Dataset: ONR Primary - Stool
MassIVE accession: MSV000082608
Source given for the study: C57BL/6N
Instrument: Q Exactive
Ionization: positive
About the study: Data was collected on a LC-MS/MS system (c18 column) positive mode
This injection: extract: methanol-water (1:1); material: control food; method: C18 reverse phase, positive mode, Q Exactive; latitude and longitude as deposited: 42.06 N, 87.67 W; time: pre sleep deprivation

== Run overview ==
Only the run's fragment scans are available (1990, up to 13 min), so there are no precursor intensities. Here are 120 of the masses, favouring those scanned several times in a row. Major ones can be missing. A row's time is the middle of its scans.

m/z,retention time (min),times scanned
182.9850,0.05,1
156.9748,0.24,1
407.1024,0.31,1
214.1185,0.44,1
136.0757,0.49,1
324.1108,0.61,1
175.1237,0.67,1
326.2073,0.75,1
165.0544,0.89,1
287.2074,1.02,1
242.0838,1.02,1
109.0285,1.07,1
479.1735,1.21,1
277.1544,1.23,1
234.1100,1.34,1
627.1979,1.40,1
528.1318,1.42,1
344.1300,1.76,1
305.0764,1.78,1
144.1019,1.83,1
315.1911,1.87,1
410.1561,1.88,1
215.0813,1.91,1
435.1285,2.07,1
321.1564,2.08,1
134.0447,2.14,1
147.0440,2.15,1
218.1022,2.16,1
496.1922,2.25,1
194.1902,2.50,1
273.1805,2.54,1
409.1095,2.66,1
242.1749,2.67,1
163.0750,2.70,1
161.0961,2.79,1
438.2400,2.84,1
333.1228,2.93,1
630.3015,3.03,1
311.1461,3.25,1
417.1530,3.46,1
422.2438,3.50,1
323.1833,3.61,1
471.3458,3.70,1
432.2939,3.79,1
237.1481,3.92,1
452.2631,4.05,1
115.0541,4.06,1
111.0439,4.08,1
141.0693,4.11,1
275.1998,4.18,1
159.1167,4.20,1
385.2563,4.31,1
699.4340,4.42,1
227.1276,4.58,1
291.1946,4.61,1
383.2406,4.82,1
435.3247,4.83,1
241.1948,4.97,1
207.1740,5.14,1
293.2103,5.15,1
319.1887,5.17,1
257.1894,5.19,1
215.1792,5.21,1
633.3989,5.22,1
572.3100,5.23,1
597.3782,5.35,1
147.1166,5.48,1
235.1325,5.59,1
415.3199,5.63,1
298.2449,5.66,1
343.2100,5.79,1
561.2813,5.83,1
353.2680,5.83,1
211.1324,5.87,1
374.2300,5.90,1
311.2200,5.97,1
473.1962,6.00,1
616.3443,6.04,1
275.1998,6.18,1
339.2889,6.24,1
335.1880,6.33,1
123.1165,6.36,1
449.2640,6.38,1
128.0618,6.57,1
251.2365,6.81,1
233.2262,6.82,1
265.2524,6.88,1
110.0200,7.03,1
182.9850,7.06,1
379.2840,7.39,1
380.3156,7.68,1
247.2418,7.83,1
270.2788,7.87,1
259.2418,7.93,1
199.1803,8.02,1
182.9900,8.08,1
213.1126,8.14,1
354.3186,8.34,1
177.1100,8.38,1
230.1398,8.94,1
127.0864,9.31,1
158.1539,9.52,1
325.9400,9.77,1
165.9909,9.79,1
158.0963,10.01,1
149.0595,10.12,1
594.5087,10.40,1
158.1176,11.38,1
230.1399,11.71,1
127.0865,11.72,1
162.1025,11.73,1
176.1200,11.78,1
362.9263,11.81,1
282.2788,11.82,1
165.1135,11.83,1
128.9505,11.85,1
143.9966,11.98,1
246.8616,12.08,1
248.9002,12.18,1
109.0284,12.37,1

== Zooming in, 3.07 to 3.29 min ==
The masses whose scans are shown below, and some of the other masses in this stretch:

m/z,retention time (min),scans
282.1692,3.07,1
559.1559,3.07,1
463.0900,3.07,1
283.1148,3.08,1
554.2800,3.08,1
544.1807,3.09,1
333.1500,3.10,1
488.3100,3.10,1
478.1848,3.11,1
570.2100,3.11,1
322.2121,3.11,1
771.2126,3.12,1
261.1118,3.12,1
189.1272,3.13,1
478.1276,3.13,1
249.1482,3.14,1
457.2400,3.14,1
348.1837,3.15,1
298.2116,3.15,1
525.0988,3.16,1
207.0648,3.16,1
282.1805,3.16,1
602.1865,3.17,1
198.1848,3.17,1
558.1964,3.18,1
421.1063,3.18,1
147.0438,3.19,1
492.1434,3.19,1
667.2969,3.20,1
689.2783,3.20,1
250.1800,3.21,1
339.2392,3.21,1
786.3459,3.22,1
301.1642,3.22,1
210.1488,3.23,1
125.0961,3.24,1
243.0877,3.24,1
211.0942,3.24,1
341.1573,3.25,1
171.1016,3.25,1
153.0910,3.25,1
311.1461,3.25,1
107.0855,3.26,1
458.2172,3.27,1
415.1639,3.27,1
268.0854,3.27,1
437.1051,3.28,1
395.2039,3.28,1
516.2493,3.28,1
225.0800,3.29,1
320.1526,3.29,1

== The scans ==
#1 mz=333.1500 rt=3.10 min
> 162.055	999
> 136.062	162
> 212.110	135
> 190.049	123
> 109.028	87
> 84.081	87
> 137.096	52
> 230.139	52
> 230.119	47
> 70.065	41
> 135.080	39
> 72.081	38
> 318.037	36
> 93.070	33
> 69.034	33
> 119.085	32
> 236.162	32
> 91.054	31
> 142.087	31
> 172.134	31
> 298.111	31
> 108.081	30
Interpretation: Small ions: 137.096 C9H13O+, 136.062 C5H6N5+, 109.028 C6H5O2+, 84.081 C5H10N+. Commonly read as 136.062 (protonated adenine), though other structures fit.

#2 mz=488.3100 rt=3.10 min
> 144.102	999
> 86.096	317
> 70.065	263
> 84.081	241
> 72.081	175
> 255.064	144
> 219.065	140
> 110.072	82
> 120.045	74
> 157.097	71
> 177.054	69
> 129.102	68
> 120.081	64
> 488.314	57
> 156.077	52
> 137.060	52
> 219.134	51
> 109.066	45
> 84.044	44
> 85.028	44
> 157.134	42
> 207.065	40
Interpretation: Small ions: 156.077 C6H10N3O2+, 144.102 C7H14NO2+, 120.081 C8H10N+, 86.096 C5H12N+, 84.081 C5H10N+, 72.081 C4H10N+, 70.065 C4H8N+. Commonly read as 86.096 (leucine or isoleucine immonium), 84.081 (lysine or pipecolate immonium), 70.065 (proline immonium), though other structures fit. Ranked ion formulas (unconfirmed): C27H42N3O5+ 0.08.

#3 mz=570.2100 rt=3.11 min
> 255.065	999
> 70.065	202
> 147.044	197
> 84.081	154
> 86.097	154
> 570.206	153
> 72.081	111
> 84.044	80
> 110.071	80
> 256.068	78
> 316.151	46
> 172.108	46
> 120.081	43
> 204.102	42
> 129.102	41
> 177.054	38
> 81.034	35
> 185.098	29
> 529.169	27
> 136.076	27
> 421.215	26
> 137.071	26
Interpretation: Small ions: 110.071 C5H8N3+, 86.097 C5H12N+, 84.081 C5H10N+, 84.044 C4H6NO+, 72.081 C4H10N+, 70.065 C4H8N+. Commonly read as 86.097 (leucine or isoleucine immonium), 84.081 (lysine or pipecolate immonium), 70.065 (proline immonium), though other structures fit.

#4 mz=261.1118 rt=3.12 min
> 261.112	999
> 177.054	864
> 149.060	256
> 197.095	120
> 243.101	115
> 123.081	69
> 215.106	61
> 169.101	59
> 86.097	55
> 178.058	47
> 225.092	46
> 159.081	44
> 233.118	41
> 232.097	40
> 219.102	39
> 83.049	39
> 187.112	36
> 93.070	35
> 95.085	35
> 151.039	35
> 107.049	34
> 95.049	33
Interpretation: Composition C15H17O4+; not identified further. (p = 1.00).
Peaks: m/z 83.049 C5H7O+ | m/z 93.070 C7H9+ | m/z 95.085 C7H11+ | m/z 123.081 C8H11O+ | m/z 149.060 C9H9O2+ | m/z 159.081 C11H11O+ | m/z 169.101 C13H13+ | m/z 177.054 C10H9O3+ | m/z 187.112 C13H15O+ | m/z 197.095 C14H13O+ | m/z 215.106 C14H15O2+ | m/z 219.102 C13H15O3+ | m/z 225.092 C15H13O2+ | m/z 233.118 C14H17O3+ | m/z 243.101 C15H15O3+ | m/z 261.112 C15H17O4+ precursor

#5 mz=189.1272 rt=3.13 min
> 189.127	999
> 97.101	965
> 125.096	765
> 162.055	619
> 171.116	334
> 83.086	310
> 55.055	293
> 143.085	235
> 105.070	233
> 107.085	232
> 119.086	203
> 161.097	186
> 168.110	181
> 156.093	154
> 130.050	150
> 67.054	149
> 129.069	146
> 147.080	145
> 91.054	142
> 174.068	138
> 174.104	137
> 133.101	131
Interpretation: Composition C13H17O+; not identified further. (p = 0.98).
Peaks: m/z 55.055 C4H7+ | m/z 67.054 C5H7+ | m/z 83.086 C6H11+ | m/z 91.054 C7H7+ | m/z 97.101 C7H13+ | m/z 105.070 C8H9+ | m/z 107.085 C8H11+ | m/z 119.086 C9H11+ | m/z 125.096 C8H13O+ | m/z 129.069 C10H9+ | m/z 133.101 C10H13+ | m/z 143.085 C11H11+ | m/z 147.080 C10H11O+ | m/z 156.093 C12H12+• | m/z 161.097 C11H13O+ | m/z 171.116 C13H15+ | m/z 174.104 C12H14O+• | m/z 189.127 C13H17O+ precursor

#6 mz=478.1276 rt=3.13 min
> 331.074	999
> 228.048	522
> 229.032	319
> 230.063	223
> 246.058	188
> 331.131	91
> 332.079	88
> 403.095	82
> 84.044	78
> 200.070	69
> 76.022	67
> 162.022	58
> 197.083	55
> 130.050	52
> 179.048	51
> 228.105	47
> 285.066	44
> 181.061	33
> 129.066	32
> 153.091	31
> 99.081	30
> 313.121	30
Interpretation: [M+H]+ of C21H23N3O8S; a weak lead is CC1=C(SCC(NC(=O)CCC(N)C(=O)O)C(=O)NCC(=O)O)C(=O)c2ccccc2C1=O or something close to it. (p = 0.52). Likely class: Carboxylic acids and derivatives.
Possible structures for C21H23N3O8S [M+H]+ (probability): CC1=C(SCC(NC(=O)CCC(N)C(=O)O)C(=O)NCC(=O)O)C(=O)c2ccccc2C1=O 41% | CC1=C(SCC(NC(=O)C(N)CCC(=O)O)C(=O)NCC(=O)O)C(=O)c2ccccc2C1=O 14% | NC(CCC(=O)NC(CSCC1=CC(=O)c2ccccc2C1=O)C(=O)NCC(=O)O)C(=O)O (in silico) 3% | other 42%
Peaks: m/z 76.022 C2H6NS+ | m/z 84.044 C4H6NO+ | m/z 130.050 C5H8NO3+ | m/z 162.022 C5H8NO3S+ | m/z 228.048 C13H10NOS+ | m/z 228.105 C11H18NO2S+ | m/z 229.032 C13H9O2S+ | m/z 230.063 C13H12NOS+ | m/z 246.058 C13H12NO2S+ | m/z 331.074 C16H15N2O4S+ | m/z 403.095 C19H19N2O6S+

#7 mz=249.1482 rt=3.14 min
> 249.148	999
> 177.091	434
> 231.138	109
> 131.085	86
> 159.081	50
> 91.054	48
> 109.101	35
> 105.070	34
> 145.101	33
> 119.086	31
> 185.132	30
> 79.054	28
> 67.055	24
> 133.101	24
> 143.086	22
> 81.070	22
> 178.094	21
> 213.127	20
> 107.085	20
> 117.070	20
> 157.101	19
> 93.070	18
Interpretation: Ion C15H21O3+, likely [M+H]+ of C15H20O3; structure open. (p = 0.85).
Peaks: m/z 67.055 C5H7+ | m/z 79.054 C6H7+ | m/z 81.070 C6H9+ | m/z 91.054 C7H7+ | m/z 93.070 C7H9+ | m/z 105.070 C8H9+ | m/z 107.085 C8H11+ | m/z 109.101 C8H13+ | m/z 117.070 C9H9+ | m/z 119.086 C9H11+ | m/z 131.085 C10H11+ | m/z 133.101 C10H13+ | m/z 143.086 C11H11+ | m/z 145.101 C11H13+ | m/z 157.101 C12H13+ | m/z 159.081 C11H11O+ | m/z 177.091 C11H13O2+ | m/z 185.132 C14H17+ | m/z 213.127 C15H17O+ | m/z 231.138 C15H19O2+ | m/z 249.148 C15H21O3+ precursor

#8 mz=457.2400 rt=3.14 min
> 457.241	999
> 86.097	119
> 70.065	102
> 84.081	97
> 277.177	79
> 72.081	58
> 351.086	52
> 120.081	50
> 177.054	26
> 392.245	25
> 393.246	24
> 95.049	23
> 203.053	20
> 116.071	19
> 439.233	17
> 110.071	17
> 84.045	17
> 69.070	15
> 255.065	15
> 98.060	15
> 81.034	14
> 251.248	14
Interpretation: Ion formula probably C19H33N6O7+. The call may need more than this one scan. (p = 0.53).
Peaks: m/z 69.070 C5H9+ | m/z 70.065 C4H8N+ | m/z 72.081 C4H10N+ | m/z 81.034 C5H5O+ | m/z 84.045 C4H6NO+ | m/z 84.081 C5H10N+ | m/z 86.097 C5H12N+ | m/z 95.049 C6H7O+ | m/z 98.060 C5H8NO+ | m/z 110.071 C5H8N3+ | m/z 116.071 C5H10NO2+ | m/z 120.081 C8H10N+ | m/z 177.054 C10H9O3+ | m/z 251.248 C16H31N2+ | m/z 277.177 C13H21N6O+ | m/z 457.241 C19H33N6O7+ precursor

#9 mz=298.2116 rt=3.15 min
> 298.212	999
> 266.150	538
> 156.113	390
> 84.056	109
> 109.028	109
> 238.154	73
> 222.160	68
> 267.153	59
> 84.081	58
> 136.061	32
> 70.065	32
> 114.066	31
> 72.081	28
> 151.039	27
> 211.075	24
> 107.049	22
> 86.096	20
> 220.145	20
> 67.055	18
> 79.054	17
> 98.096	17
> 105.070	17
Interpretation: Small ions: 156.113 C7H14N3O+, 114.066 C4H8N3O+, 109.028 C6H5O2+, 84.081 C5H10N+, 84.056 C3H6N3+, 72.081 C4H10N+, 70.065 C4H8N+.

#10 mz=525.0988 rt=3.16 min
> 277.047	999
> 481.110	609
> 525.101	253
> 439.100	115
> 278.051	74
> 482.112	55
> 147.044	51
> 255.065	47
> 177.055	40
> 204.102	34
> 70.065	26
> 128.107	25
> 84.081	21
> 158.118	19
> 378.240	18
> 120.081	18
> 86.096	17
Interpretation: Likely Malonyldaidzin, O=C(O)CC(=O)OCC1OC(Oc2ccc3c(=O)c(-c4ccc(O)cc4)coc3c2)C(O)C(O)C1O or a close isomer (C24H22O12, [M+Na]+). (p = 0.81).
Possible structures for C24H22O12 [M+Na]+ (probability): Malonyldaidzin, O=C(O)CC(=O)OCC1OC(Oc2ccc3c(=O)c(-c4ccc(O)cc4)coc3c2)C(O)C(O)C1O 43% | O=C(O)CC(=O)OCC1OC(Oc2cc(O)c3c(=O)c(-c4ccccc4)coc3c2)C(O)C(O)C1O 7% | other 50%
Peaks: m/z 147.044 C9H7O2+ | m/z 177.055 C10H9O3+ | m/z 255.065 C15H11O4+ | m/z 277.047 C15H10NaO4+ | m/z 439.100 C21H20NaO9+ | m/z 481.110 C23H22NaO10+ | m/z 525.101 C24H22NaO12+ precursor

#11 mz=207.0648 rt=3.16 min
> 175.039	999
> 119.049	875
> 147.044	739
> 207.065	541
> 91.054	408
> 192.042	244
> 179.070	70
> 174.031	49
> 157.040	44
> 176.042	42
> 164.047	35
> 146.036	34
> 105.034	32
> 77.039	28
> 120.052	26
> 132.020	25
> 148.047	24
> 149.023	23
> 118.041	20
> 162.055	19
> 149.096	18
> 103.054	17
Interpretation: Composition C11H11O4+; not identified further. (p = 1.00). Likely class: Cinnamic acids and derivatives.
Peaks: m/z 91.054 C7H7+ | m/z 119.049 C8H7O+ | m/z 147.044 C9H7O2+ | m/z 175.039 C10H7O3+ | m/z 179.070 C10H11O3+ | m/z 192.042 C10H8O4+• | m/z 207.065 C11H11O4+ precursor

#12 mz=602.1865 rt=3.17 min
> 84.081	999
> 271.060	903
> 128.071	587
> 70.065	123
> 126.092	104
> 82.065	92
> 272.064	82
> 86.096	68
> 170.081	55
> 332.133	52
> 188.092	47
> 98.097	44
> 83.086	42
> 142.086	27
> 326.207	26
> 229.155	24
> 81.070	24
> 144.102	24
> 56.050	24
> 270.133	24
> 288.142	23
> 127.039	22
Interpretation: Ranked ion formulas (unconfirmed): C29H32NO13+ 0.77. Assuming C29H32NO13+: assigned product ions: 332.133 C14H22NO8+, 271.060 C15H11O5+, 188.092 C8H14NO4+, 170.081 C8H12NO3+, 83.086 C6H11+.

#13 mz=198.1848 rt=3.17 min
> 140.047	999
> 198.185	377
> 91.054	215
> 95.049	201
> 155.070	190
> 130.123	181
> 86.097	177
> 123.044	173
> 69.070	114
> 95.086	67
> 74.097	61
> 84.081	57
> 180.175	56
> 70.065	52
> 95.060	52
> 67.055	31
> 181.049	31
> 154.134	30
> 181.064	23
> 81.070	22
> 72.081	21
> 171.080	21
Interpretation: Ion formula probably C12H24NO+. Some main peaks are unassigned, so the spectrum may be mixed.

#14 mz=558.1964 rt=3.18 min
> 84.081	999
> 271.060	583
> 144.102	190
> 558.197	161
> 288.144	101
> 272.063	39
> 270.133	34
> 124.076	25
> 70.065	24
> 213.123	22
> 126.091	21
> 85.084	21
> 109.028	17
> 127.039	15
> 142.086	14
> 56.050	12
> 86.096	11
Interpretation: Ranked ion formulas (unconfirmed): C28H32NO11+ 0.79. Assuming C28H32NO11+: peaks explained: 288.144 C13H22NO6+, 271.060 C15H11O5+.

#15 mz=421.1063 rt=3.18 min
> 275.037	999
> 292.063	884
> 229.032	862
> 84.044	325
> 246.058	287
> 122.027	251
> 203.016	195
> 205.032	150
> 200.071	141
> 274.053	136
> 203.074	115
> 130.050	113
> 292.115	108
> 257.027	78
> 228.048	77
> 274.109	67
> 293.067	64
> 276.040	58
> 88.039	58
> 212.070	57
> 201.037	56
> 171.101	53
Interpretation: Ion C19H21N2O7S+, likely [M+H]+ of C19H20N2O7S; structure open. (p = 0.87). Likely class: Carboxylic acids and derivatives.
Possible structures for C19H20N2O7S [M+H]+ (probability): CC1=C(SCC(NC(=O)CCC(N)C(=O)O)C(=O)O)C(=O)c2ccccc2C1=O (in silico) 15% | NC(CCC(=O)SCC(N=Cc1cc(O)c2ccccc2c1O)C(=O)O)C(=O)O (in silico) 3% | NC(CCC(=O)NC(CSCC1=CC(=O)c2ccccc2C1=O)C(=O)O)C(=O)O (in silico) 3% | other 79%
Peaks: m/z 84.044 C4H6NO+ | m/z 88.039 C3H6NO2+ | m/z 122.027 C3H8NO2S+ | m/z 130.050 C5H8NO3+ | m/z 171.101 C9H15O3+ | m/z 200.071 C12H10NO2+ | m/z 201.037 C12H9OS+ | m/z 203.016 C11H7O2S+ | m/z 203.074 C9H15O3S+ | m/z 205.032 C11H9O2S+ | m/z 212.070 C13H10NO2+ | m/z 228.048 C13H10NOS+ | m/z 229.032 C13H9O2S+ | m/z 246.058 C13H12NO2S+ | m/z 257.027 C14H9O3S+ | m/z 274.053 C14H12NO3S+ | m/z 275.037 C14H11O4S+ | m/z 292.063 C14H14NO4S+

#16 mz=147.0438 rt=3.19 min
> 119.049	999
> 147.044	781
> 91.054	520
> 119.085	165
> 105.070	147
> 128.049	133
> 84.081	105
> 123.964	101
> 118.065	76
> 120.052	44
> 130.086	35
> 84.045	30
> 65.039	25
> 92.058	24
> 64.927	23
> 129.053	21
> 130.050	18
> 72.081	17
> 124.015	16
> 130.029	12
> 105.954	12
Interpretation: Losses from the precursor: CO to 119.049. Small ions: 91.054 C7H7+, 84.081 C5H10N+. Commonly read as 91.054 (benzyl or tropylium), though other structures fit.

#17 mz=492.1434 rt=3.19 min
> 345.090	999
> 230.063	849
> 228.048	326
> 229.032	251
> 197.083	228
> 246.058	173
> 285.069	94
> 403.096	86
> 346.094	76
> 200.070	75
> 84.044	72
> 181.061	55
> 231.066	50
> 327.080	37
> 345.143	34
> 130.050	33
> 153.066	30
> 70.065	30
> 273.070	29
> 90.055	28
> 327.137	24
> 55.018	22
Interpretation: Small ions: 84.044 C4H6NO+. Ranked ion formulas (unconfirmed): C22H26N3O8S+ 0.11.

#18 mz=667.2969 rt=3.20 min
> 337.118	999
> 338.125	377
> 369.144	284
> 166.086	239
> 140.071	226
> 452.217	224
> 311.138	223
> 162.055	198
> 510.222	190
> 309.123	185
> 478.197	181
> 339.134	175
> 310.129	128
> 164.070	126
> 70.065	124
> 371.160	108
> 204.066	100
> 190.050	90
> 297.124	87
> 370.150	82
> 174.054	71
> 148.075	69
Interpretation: Ion formula probably C34H43N4O10+. (p = 0.72).
Peaks: m/z 70.065 C4H8N+ | m/z 140.071 C7H10NO2+ | m/z 148.075 C9H10NO+ | m/z 162.055 C9H8NO2+ | m/z 164.070 C9H10NO2+ | m/z 166.086 C9H12NO2+ | m/z 174.054 C10H8NO2+ | m/z 190.050 C10H8NO3+ | m/z 204.066 C11H10NO3+ | m/z 297.124 C17H17N2O3+ | m/z 309.123 C18H17N2O3+ | m/z 310.129 C15H20NO6+ | m/z 311.138 C18H19N2O3+ | m/z 337.118 C19H17N2O4+ | m/z 338.125 C16H20NO7+ | m/z 339.134 C19H19N2O4+ | m/z 369.144 C20H21N2O5+ | m/z 371.160 C20H23N2O5+ | m/z 452.217 C25H30N3O5+ | m/z 478.197 C26H28N3O6+ | m/z 510.222 C27H32N3O7+

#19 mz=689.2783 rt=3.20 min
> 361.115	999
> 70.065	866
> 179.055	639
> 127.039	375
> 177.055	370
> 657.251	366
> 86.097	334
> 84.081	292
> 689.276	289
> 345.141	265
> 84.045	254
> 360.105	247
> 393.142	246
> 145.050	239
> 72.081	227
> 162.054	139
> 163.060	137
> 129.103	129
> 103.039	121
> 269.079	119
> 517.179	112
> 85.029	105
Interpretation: Ion formula probably C34H42N4NaO10+. This ion alone may not settle the call. (p = 0.71).
Peaks: m/z 70.065 C4H8N+ | m/z 72.081 C4H10N+ | m/z 84.045 C4H6NO+ | m/z 84.081 C5H10N+ | m/z 85.029 C4H5O2+ | m/z 86.097 C5H12N+ | m/z 103.039 C4H7O3+ | m/z 127.039 C6H7O3+ | m/z 129.103 C6H13N2O+ | m/z 162.054 C7H6N4O+• | m/z 177.055 C10H9O3+ | m/z 179.055 C6H11O6+ | m/z 360.105 C16H19NNaO7+ | m/z 517.179 C23H30N2NaO10+ | m/z 657.251 C33H38N4NaO9+ | m/z 689.276 C34H42N4NaO10+ precursor

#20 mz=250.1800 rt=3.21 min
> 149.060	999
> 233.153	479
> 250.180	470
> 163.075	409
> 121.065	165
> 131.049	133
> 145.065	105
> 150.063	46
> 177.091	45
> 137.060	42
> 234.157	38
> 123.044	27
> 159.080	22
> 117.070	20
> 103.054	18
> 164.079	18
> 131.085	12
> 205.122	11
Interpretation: Composition C15H24NO2+; not identified further. (p = 1.00).
Peaks: m/z 121.065 C8H9O+ | m/z 131.049 C9H7O+ | m/z 137.060 C8H9O2+ | m/z 149.060 C9H9O2+ | m/z 163.075 C10H11O2+ | m/z 177.091 C11H13O2+ | m/z 233.153 C15H21O2+ | m/z 250.180 C15H24NO2+ precursor

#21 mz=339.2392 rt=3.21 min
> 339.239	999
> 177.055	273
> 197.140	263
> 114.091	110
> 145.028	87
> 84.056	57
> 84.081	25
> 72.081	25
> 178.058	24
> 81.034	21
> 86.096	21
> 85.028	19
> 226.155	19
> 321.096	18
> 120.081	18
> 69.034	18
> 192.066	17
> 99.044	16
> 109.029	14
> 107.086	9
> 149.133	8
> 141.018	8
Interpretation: Small ions: 120.081 C8H10N+, 114.091 C6H12NO+, 109.029 C6H5O2+, 99.044 C5H7O2+, 86.096 C5H12N+, 85.028 C4H5O2+, 84.081 C5H10N+, 81.034 C5H5O+, 72.081 C4H10N+, 69.034 C4H5O+.

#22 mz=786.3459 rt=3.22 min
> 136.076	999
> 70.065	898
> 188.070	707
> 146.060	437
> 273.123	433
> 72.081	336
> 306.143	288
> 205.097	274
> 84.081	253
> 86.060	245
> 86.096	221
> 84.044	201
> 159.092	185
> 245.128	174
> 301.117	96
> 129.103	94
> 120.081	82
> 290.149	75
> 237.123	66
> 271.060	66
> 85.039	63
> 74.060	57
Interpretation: Small ions: 159.092 C10H11N2+, 136.076 C8H10NO+, 129.103 C6H13N2O+, 120.081 C8H10N+, 86.096 C5H12N+, 86.060 C4H8NO+, 85.039 C3H5N2O+, 84.081 C5H10N+, 84.044 C4H6NO+, 74.060 C3H8NO+, 72.081 C4H10N+, 70.065 C4H8N+. Commonly read as 159.092 (tryptophan immonium), 136.076 (tyrosine immonium), 86.096 (leucine or isoleucine immonium), though other structures fit.

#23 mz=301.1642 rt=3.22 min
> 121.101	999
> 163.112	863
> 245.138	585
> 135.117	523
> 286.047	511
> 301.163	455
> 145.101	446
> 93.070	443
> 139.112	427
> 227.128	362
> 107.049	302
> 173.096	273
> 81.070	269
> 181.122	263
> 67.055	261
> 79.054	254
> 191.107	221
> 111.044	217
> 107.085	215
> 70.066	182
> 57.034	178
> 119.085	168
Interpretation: Losses from the precursor: C6H10O5 to 139.112, C6H12O6 to 121.101. Small ions: 163.112 C11H15O+, 139.112 C9H15O+, 135.117 C10H15+, 121.101 C9H13+, 119.085 C9H11+, 111.044 C6H7O2+, 107.085 C8H11+, 107.049 C7H7O+, 93.070 C7H9+, 81.070 C6H9+, 79.054 C6H7+, 70.066 C4H8N+, 67.055 C5H7+, 57.034 C3H5O+. Commonly read as 70.066 (proline immonium), though other structures fit.

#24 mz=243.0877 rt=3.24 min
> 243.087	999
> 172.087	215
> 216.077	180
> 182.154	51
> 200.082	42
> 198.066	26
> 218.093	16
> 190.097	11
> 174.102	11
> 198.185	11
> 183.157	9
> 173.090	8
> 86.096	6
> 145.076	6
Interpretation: Putatively lumichrome (C12H10N4O2, [M+H]+): Cc1cc2nc3nc(O)nc(O)c3nc2cc1C. (Organoheterocyclic compounds > Pteridines and derivatives).
Peaks: m/z 172.087 C10H10N3+ | m/z 198.066 C11H8N3O+ | m/z 200.082 C11H10N3O+ | m/z 216.077 C11H10N3O2+ | m/z 243.087 C12H11N4O2+ precursor

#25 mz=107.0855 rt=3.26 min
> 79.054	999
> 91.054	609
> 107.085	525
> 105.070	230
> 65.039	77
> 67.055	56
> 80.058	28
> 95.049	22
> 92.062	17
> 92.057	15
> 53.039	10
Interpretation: Composition C8H11+; not identified further. (p = 1.00).
Peaks: m/z 65.039 C5H5+ | m/z 67.055 C5H7+ | m/z 79.054 C6H7+ | m/z 91.054 C7H7+ | m/z 107.085 C8H11+ precursor

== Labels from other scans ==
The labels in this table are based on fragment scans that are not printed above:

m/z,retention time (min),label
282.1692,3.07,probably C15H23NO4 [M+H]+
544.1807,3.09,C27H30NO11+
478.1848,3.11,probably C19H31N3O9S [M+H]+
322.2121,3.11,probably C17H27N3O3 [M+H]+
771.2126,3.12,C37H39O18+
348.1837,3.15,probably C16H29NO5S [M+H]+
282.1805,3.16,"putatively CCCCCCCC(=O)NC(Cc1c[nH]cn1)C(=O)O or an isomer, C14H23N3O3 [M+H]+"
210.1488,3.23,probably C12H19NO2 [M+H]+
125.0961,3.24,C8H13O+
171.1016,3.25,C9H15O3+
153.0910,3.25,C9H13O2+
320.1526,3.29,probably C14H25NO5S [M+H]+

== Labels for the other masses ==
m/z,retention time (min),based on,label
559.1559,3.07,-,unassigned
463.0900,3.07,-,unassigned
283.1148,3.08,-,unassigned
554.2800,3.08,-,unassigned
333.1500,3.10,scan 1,unassigned
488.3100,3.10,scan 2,unassigned
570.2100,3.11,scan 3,unassigned
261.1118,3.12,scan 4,C15H17O4+
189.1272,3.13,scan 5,C13H17O+
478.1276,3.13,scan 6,"tentatively CC1=C(SCC(NC(=O)CCC(N)C(=O)O)C(=O)NCC(=O)O)C(=O)c2ccccc2C1=O or an isomer, C21H23N3O8S [M+H]+"
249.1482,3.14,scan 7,probably C15H20O3 [M+H]+
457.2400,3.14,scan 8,tentatively C19H33N6O7+
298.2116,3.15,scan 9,unassigned
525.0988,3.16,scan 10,"likely Malonyldaidzin or an isomer, C24H22O12 [M+Na]+"
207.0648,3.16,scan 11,C11H11O4+
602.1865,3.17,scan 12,unassigned
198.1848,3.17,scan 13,tentatively C12H24NO+ (the spectrum may be mixed)
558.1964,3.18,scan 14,unassigned
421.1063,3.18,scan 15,probably C19H20N2O7S [M+H]+
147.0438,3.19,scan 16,unassigned
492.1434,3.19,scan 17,unassigned
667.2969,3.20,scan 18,tentatively C34H43N4O10+
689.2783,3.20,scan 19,tentatively C34H42N4NaO10+
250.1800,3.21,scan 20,C15H24NO2+
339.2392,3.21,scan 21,unassigned
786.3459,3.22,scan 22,unassigned
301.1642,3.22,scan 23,unassigned
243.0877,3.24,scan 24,"putatively lumichrome, C12H10N4O2 [M+H]+"
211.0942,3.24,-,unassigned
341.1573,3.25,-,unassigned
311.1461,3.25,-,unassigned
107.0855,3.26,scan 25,C8H11+
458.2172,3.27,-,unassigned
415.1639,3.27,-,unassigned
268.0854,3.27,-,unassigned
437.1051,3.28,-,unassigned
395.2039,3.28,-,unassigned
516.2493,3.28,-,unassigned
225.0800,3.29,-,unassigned